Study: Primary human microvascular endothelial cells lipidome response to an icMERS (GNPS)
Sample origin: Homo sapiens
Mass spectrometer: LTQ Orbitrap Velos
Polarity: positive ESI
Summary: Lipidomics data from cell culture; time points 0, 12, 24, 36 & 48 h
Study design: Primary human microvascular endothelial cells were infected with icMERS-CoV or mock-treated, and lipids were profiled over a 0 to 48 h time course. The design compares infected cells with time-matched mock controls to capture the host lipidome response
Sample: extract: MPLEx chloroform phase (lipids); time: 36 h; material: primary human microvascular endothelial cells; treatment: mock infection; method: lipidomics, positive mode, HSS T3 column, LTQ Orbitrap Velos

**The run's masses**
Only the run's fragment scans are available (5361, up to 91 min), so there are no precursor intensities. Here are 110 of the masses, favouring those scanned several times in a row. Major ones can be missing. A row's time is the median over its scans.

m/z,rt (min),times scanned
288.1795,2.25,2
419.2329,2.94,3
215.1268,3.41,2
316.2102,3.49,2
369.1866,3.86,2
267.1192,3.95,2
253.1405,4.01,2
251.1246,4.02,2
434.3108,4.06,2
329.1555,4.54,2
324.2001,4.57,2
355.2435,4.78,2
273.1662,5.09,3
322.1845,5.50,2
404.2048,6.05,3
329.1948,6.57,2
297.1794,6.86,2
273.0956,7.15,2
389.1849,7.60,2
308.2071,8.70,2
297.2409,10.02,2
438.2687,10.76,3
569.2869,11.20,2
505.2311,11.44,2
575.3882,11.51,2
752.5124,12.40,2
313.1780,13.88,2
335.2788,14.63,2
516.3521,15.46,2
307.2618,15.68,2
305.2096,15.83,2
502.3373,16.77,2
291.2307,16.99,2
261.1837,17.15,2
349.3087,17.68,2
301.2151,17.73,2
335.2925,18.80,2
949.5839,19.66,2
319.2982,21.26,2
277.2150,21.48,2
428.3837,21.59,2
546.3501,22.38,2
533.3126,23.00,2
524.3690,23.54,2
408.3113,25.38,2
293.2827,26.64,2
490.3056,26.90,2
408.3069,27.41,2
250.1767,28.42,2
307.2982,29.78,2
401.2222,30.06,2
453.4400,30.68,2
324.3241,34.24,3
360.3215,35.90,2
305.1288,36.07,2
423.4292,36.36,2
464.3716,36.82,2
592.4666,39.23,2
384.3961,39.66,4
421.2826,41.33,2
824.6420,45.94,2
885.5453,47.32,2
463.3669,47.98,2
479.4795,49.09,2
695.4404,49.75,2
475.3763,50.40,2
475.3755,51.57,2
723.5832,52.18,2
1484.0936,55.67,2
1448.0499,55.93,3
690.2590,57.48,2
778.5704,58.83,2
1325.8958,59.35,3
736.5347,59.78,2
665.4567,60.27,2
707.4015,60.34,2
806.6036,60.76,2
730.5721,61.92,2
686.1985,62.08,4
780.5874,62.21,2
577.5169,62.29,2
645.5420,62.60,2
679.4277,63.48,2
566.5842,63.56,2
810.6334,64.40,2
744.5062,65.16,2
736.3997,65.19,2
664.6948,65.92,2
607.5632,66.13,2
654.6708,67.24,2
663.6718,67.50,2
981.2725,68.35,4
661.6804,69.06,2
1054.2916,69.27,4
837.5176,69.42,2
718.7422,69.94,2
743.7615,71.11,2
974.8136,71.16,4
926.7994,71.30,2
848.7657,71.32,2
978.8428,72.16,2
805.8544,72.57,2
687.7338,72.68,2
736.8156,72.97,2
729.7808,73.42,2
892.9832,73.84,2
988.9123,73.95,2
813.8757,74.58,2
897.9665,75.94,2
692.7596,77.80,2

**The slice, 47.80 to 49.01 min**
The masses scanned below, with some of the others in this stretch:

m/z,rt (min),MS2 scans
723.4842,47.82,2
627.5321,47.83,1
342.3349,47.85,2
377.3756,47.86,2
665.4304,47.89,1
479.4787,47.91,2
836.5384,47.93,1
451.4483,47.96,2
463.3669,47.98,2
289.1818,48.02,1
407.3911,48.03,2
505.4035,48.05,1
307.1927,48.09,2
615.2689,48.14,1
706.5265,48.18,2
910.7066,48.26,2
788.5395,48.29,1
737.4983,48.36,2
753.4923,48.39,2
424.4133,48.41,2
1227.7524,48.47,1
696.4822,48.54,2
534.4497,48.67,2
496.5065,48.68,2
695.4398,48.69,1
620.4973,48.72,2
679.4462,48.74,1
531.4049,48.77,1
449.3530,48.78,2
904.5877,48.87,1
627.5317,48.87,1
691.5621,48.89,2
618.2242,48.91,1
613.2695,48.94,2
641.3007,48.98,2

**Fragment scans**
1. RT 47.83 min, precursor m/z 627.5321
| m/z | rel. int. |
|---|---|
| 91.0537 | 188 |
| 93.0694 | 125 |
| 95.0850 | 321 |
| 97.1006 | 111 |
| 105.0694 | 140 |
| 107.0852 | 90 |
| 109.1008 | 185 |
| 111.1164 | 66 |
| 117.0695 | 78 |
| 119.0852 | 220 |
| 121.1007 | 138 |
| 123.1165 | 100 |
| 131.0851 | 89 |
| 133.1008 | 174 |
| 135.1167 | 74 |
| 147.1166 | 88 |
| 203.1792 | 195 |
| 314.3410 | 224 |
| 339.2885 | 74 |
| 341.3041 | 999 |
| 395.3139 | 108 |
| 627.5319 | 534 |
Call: C41H71O4+; most likely C41H72O5 as [M+H-H2O]+. No structure assigned. Estimated probability 0.95. Likely class: Glycerolipids.
Annotated peaks:
91.0537 = C7H7+
93.0694 = C7H9+
95.0850 = C7H11+
97.1006 = C7H13+
105.0694 = C8H9+
107.0852 = C8H11+
109.1008 = C8H13+
111.1164 = C8H15+
117.0695 = C9H9+
119.0852 = C9H11+
121.1007 = C9H13+
123.1165 = C9H15+
131.0851 = C10H11+
133.1008 = C10H13+
135.1167 = C10H15+
147.1166 = C11H15+
203.1792 = C15H23+
339.2885 = C21H39O3+
341.3041 = C21H41O3+
395.3139 = C24H43O4+
627.5319 = C41H71O4+ (precursor)

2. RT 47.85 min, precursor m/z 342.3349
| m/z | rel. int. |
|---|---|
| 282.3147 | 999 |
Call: Composition C21H44NO2+; not identified further. Estimated probability 0.99.
Ranked candidates for C21H43NO2 [M+H]+:
20% 3-(octadecylamino)propanoic acid, CCCCCCCCCCCCCCCCCCNCCC(=O)O
80% not listed
Annotated peaks:
282.3147 = C19H40N+ (loss of C2H4O2)

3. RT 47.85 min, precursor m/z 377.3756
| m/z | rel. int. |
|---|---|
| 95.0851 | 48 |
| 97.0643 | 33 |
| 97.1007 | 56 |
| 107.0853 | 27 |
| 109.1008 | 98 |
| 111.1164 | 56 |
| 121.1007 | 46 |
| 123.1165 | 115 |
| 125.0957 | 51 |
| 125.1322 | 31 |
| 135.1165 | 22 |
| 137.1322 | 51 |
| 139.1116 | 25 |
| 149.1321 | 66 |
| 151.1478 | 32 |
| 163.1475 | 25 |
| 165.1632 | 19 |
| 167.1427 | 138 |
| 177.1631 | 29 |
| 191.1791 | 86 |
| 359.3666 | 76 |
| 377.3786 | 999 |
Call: Ion formula probably C26H49O+. Estimated probability 0.81.
Annotated peaks:
95.0851 = C7H11+
97.0643 = C6H9O+
97.1007 = C7H13+
107.0853 = C8H11+
109.1008 = C8H13+
111.1164 = C8H15+
121.1007 = C9H13+
123.1165 = C9H15+
125.0957 = C8H13O+
125.1322 = C9H17+
135.1165 = C10H15+
137.1322 = C10H17+
139.1116 = C9H15O+
149.1321 = C11H17+
151.1478 = C11H19+
163.1475 = C12H19+
165.1632 = C12H21+
167.1427 = C11H19O+
177.1631 = C13H21+
191.1791 = C14H23+ (loss of C12H26O)
359.3666 = C26H47+ (loss of H2O)
377.3786 = C26H49O+ (precursor)

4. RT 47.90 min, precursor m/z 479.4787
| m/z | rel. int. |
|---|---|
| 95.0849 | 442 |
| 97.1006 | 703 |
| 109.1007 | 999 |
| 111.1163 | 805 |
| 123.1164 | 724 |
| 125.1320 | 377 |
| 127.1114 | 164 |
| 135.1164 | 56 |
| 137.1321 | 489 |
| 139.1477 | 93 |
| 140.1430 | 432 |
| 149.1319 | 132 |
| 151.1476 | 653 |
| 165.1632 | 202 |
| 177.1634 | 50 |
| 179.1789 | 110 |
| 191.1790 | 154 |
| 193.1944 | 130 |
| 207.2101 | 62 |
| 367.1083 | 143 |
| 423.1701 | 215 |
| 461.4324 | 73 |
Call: A weak lead: FA 32:1, C32H62O2, [M+H]+. A better scan would help confirm this. Estimated probability 0.52.
Annotated peaks:
95.0849 = C7H11+
97.1006 = C7H13+
109.1007 = C8H13+
111.1163 = C8H15+
123.1164 = C9H15+
125.1320 = C9H17+
127.1114 = C8H15O+
135.1164 = C10H15+
137.1321 = C10H17+
139.1477 = C10H19+
149.1319 = C11H17+
151.1476 = C11H19+
165.1632 = C12H21+
177.1634 = C13H21+
179.1789 = C13H23+
191.1790 = C14H23+
193.1944 = C14H25+
207.2101 = C15H27+

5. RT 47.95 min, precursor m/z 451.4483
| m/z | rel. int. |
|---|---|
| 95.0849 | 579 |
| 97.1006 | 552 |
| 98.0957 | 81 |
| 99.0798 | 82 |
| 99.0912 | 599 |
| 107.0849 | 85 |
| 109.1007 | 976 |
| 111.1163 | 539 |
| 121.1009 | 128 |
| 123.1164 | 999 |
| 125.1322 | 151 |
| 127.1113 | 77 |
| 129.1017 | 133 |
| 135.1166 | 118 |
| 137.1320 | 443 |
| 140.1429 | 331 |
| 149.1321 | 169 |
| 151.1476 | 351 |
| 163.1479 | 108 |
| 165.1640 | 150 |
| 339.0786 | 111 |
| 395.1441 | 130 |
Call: Low-mass fragments fit 165.1640 C12H21+, 163.1479 C12H19+, 151.1476 C11H19+, 149.1321 C11H17+, 140.1429 C9H18N+, 137.1320 C10H17+, 135.1166 C10H15+, 129.1017 C6H13N2O+, 127.1113 C8H15O+, 125.1322 C9H17+, 123.1164 C9H15+, 121.1009 C9H13+, 111.1163 C8H15+, 109.1007 C8H13+, 107.0849 C8H11+, 99.0912 C5H11N2+, 98.0957 C6H12N+, 97.1006 C7H13+, 95.0849 C7H11+.

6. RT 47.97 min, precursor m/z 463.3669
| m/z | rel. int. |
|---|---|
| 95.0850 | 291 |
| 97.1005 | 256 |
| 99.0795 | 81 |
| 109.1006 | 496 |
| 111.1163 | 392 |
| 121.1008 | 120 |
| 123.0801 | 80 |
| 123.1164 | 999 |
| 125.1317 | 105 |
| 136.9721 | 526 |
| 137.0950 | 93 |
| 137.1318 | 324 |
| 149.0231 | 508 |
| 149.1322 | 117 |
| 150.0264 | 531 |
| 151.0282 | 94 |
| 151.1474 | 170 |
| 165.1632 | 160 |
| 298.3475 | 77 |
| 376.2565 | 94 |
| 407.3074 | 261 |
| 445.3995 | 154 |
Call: Low-mass fragments fit 165.1632 C12H21+, 151.1474 C11H19+, 149.1322 C11H17+, 137.1318 C10H17+, 125.1317 C9H17+, 123.1164 C9H15+, 123.0801 C8H11O+, 121.1008 C9H13+, 111.1163 C8H15+, 109.1006 C8H13+, 97.1005 C7H13+, 95.0850 C7H11+.

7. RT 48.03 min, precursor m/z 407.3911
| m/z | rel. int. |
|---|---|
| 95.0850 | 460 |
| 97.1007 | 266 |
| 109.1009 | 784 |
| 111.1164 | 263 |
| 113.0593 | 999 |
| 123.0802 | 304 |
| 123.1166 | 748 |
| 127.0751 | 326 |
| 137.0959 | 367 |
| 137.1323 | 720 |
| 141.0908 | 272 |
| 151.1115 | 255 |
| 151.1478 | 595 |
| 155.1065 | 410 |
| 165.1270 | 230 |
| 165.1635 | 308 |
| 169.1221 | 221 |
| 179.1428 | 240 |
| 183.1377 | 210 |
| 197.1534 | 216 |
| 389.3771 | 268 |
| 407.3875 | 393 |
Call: Low-mass fragments fit 169.1221 C10H17O2+, 165.1635 C12H21+, 165.1270 C11H17O+, 155.1065 C9H15O2+, 151.1478 C11H19+, 151.1115 C10H15O+, 141.0908 C8H13O2+, 137.1323 C10H17+, 137.0959 C9H13O+, 127.0751 C7H11O2+, 123.1166 C9H15+, 123.0802 C8H11O+, 113.0593 C6H9O2+, 111.1164 C8H15+, 109.1009 C8H13+, 97.1007 C7H13+, 95.0850 C7H11+.

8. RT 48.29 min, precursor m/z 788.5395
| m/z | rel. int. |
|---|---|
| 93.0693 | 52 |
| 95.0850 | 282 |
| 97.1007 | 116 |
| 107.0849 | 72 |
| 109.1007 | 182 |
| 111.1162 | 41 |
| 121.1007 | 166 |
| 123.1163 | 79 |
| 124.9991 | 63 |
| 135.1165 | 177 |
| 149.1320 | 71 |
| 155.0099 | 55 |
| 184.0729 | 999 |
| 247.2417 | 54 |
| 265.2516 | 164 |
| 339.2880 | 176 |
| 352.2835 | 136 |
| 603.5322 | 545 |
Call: [M+H]+ of PS 36:2, C42H78NO10P (rule-based lipid annotation). Only the total of carbons and double bonds is known.
Annotated peaks:
93.0693 = C7H9+
95.0850 = C7H11+
97.1007 = C7H13+
107.0849 = C8H11+
109.1007 = C8H13+
111.1162 = C8H15+
121.1007 = C9H13+
123.1163 = C9H15+
135.1165 = C10H15+
149.1320 = C11H17+
155.0099 = C3H8O5P+
247.2417 = C18H31+
265.2516 = C18H33O+
339.2880 = C21H39O3+
352.2835 = C21H38NO3+
603.5322 = C39H71O4+ (loss of C3H8NO6P)

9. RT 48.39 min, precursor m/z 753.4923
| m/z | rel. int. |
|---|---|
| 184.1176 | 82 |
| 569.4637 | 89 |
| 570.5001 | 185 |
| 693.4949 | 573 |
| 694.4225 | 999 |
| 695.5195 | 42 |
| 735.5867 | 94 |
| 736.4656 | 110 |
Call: Mass differences fit NH3 to 736.4656, C3H9N to 694.4225.

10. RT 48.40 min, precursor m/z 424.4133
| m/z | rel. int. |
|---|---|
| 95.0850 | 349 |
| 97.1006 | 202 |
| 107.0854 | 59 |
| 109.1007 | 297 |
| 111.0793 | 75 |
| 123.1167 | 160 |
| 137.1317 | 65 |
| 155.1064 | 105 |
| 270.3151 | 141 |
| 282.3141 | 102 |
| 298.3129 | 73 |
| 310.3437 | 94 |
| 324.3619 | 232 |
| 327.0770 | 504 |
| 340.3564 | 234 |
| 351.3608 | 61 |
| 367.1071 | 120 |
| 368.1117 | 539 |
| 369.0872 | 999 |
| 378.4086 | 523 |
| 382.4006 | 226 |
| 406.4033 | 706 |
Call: Mass differences fit H2O to 406.4033, CH2O2 to 378.4086. Low-mass fragments fit 155.1064 C9H15O2+, 137.1317 C10H17+, 123.1167 C9H15+, 109.1007 C8H13+, 107.0854 C8H11+, 97.1006 C7H13+, 95.0850 C7H11+.

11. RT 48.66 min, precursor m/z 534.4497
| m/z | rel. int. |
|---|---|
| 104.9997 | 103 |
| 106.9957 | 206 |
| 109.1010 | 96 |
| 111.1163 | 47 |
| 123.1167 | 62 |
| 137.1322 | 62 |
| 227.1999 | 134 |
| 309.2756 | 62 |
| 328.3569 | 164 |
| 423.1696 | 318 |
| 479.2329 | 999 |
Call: Low-mass fragments fit 137.1322 C10H17+, 123.1167 C9H15+, 109.1010 C8H13+.

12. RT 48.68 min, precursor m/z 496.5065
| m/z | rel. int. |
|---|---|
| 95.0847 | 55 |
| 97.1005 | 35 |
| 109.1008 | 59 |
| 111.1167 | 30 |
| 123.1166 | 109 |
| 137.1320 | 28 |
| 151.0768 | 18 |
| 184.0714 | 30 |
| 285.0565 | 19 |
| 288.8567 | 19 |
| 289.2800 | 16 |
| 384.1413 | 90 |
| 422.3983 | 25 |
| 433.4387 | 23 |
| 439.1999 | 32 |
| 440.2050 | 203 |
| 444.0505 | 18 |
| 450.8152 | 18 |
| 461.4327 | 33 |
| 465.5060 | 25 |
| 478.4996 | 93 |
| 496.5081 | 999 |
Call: Composition C32H66NO2+; not identified further. A better scan would help confirm this.

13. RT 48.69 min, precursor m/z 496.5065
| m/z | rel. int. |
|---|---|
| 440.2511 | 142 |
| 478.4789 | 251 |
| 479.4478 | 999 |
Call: Composition C32H66NO2+; not identified further. A better scan would help confirm this. Some main peaks are unassigned, so the spectrum may be mixed.

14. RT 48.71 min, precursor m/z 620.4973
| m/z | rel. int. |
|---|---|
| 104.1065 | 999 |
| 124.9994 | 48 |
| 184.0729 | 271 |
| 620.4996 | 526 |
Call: Lipid LPC O-26:1 (C34H70NO6P, [M+H]+); chains and positions are not fixed. Estimated probability 0.96.
Annotated peaks:
104.1065 = C5H14NO+
124.9994 = C2H6O4P+
184.0729 = C5H15NO4P+
620.4996 = C34H71NO6P+ (precursor)

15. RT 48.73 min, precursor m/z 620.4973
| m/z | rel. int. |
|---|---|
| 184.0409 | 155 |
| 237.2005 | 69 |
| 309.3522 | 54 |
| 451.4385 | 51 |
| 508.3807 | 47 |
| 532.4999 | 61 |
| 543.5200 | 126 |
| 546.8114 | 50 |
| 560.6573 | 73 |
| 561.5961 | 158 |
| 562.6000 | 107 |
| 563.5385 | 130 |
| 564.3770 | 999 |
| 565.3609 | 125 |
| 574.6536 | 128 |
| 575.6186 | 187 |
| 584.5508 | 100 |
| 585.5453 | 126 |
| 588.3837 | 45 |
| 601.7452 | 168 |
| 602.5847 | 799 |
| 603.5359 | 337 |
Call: Composition C34H71NO6P+; not identified further. A better scan would help confirm this.

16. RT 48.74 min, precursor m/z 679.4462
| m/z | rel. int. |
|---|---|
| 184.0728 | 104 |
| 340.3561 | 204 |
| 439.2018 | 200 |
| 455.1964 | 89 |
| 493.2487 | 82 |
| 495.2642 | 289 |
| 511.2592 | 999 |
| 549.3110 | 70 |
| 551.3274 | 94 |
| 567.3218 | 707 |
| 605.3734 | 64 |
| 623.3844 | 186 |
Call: Ion formula probably C42H64O5P+. Estimated probability 0.53.
Ranked candidates for C42H63O5P [M+H]+:
14% CC(C)(C)c1ccc(OP(=O)(Oc2ccc(C(C)(C)C)cc2C(C)(C)C)Oc2ccc(C(C)(C)CO)cc2C(C)(C)C)c(C(C)(C)C)c1 (in silico)
86% not listed
Annotated peaks:
439.2018 = C26H32O4P+
455.1964 = C26H32O5P+
493.2487 = C30H38O4P+ (loss of C12H26O)
495.2642 = C30H40O4P+ (loss of C12H24O)
511.2592 = C30H40O5P+ (loss of C12H24)
549.3110 = C34H46O4P+ (loss of C8H18O)
551.3274 = C34H48O4P+ (loss of C8H16O)
567.3218 = C34H48O5P+ (loss of C8H16)
605.3734 = C38H54O4P+ (loss of C4H10O)
623.3844 = C38H56O5P+ (loss of C4H8)

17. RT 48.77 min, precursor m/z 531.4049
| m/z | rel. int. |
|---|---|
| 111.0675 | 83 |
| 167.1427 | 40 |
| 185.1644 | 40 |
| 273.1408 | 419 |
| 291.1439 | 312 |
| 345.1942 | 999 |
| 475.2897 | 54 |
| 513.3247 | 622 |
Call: Ion formula probably C30H59O5S+. A better scan would help confirm this. Some main peaks are unassigned, so the spectrum may be mixed.

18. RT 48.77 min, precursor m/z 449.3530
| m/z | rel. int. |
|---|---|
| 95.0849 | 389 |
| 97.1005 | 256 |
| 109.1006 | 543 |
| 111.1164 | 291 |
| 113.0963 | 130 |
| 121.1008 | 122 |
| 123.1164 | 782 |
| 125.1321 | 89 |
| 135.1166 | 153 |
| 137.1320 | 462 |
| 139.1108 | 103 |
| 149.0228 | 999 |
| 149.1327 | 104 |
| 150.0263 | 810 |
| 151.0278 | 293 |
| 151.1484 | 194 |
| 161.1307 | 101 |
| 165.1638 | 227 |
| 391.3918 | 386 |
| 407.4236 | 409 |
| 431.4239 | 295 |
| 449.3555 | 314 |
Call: Low-mass fragments fit 165.1638 C12H21+, 151.1484 C11H19+, 149.1327 C11H17+, 137.1320 C10H17+, 135.1166 C10H15+, 125.1321 C9H17+, 123.1164 C9H15+, 121.1008 C9H13+, 113.0963 C7H13O+, 111.1164 C8H15+, 109.1006 C8H13+, 97.1005 C7H13+, 95.0849 C7H11+.

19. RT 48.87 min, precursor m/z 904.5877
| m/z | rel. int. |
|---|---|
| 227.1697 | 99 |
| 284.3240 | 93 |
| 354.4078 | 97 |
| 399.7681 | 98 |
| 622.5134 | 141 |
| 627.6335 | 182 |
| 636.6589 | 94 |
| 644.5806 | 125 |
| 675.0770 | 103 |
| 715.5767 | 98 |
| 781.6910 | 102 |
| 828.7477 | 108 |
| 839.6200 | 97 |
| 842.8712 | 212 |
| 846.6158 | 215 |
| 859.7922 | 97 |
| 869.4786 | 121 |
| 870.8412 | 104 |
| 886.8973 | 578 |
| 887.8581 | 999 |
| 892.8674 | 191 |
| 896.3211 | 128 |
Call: Ion formula probably C47H87NO13P+. Some main peaks are unassigned, so the spectrum may be mixed.

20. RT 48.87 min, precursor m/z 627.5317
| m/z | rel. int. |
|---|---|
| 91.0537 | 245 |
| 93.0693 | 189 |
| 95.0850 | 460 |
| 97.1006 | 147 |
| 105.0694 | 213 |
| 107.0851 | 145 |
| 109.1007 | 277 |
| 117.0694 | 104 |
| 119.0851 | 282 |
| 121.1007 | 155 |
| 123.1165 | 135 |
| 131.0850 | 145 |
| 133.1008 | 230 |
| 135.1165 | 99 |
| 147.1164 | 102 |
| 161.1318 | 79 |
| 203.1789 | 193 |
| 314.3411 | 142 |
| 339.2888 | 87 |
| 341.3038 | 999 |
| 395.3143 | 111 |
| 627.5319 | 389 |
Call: C41H71O4+; most likely C41H72O5 as [M+H-H2O]+. No structure assigned. Estimated probability 0.95. Likely class: Glycerolipids.
Annotated peaks:
91.0537 = C7H7+
93.0693 = C7H9+
95.0850 = C7H11+
97.1006 = C7H13+
105.0694 = C8H9+
107.0851 = C8H11+
109.1007 = C8H13+
117.0694 = C9H9+
119.0851 = C9H11+
121.1007 = C9H13+
123.1165 = C9H15+
131.0850 = C10H11+
133.1008 = C10H13+
135.1165 = C10H15+
147.1164 = C11H15+
161.1318 = C12H17+
203.1789 = C15H23+
339.2888 = C21H39O3+
341.3038 = C21H41O3+
395.3143 = C24H43O4+
627.5319 = C41H71O4+ (precursor)

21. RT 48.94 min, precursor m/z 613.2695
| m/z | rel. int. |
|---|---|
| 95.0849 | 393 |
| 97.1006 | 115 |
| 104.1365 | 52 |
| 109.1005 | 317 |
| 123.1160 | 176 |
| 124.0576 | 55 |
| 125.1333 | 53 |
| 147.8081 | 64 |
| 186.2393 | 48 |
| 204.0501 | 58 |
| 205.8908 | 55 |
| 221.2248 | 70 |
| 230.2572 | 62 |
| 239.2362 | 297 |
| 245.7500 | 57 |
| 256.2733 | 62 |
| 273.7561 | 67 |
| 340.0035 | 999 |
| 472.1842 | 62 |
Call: Low-mass fragments fit 123.1160 C9H15+, 109.1005 C8H13+, 97.1006 C7H13+, 95.0849 C7H11+.

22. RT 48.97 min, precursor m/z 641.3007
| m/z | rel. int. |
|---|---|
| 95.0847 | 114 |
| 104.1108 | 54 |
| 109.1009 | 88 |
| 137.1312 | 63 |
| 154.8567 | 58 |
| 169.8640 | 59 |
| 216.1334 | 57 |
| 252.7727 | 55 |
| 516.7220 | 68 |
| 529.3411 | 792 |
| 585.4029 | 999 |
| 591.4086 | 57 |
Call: Low-mass fragments fit 137.1312 C10H17+, 109.1009 C8H13+, 95.0847 C7H11+.

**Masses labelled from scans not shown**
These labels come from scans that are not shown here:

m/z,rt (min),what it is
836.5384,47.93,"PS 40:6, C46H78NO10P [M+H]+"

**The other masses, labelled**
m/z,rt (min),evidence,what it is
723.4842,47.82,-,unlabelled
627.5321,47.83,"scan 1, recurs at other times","probably C41H72O5 [M+H-H2O]+ (perhaps background, or a peak's tail)"
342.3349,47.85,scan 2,C21H44NO2+
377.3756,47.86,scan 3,tentatively C26H49O+
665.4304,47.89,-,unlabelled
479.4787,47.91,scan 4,"tentatively FA 32:1, C32H62O2 [M+H]+"
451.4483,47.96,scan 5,unlabelled
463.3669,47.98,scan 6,unlabelled
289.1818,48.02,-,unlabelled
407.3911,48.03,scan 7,unlabelled
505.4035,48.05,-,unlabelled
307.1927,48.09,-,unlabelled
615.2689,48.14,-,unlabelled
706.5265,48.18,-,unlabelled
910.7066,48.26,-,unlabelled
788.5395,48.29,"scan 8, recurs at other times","PS 36:2, C42H78NO10P [M+H]+ (perhaps background, or a peak's tail)"
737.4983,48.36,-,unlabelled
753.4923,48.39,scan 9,unlabelled
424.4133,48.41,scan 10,unlabelled
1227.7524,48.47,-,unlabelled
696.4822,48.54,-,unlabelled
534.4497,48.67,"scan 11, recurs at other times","unlabelled (perhaps background, or a peak's tail)"
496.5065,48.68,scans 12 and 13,probably C32H66NO2+
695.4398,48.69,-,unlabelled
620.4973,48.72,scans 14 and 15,"LPC O-26:1, C34H70NO6P [M+H]+"
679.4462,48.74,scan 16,tentatively C42H64O5P+
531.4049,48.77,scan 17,tentatively C30H59O5S+ (the spectrum may be mixed)
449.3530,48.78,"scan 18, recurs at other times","unlabelled (perhaps background, or a peak's tail)"
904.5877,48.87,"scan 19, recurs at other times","tentatively C47H87NO13P+ (the spectrum may be mixed) (perhaps background, or a peak's tail)"
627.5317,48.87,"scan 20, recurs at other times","probably C41H72O5 [M+H-H2O]+ (perhaps background, or a peak's tail)"
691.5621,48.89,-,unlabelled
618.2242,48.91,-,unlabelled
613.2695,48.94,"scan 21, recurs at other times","unlabelled (perhaps background, or a peak's tail)"
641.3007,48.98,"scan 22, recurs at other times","unlabelled (perhaps background, or a peak's tail)"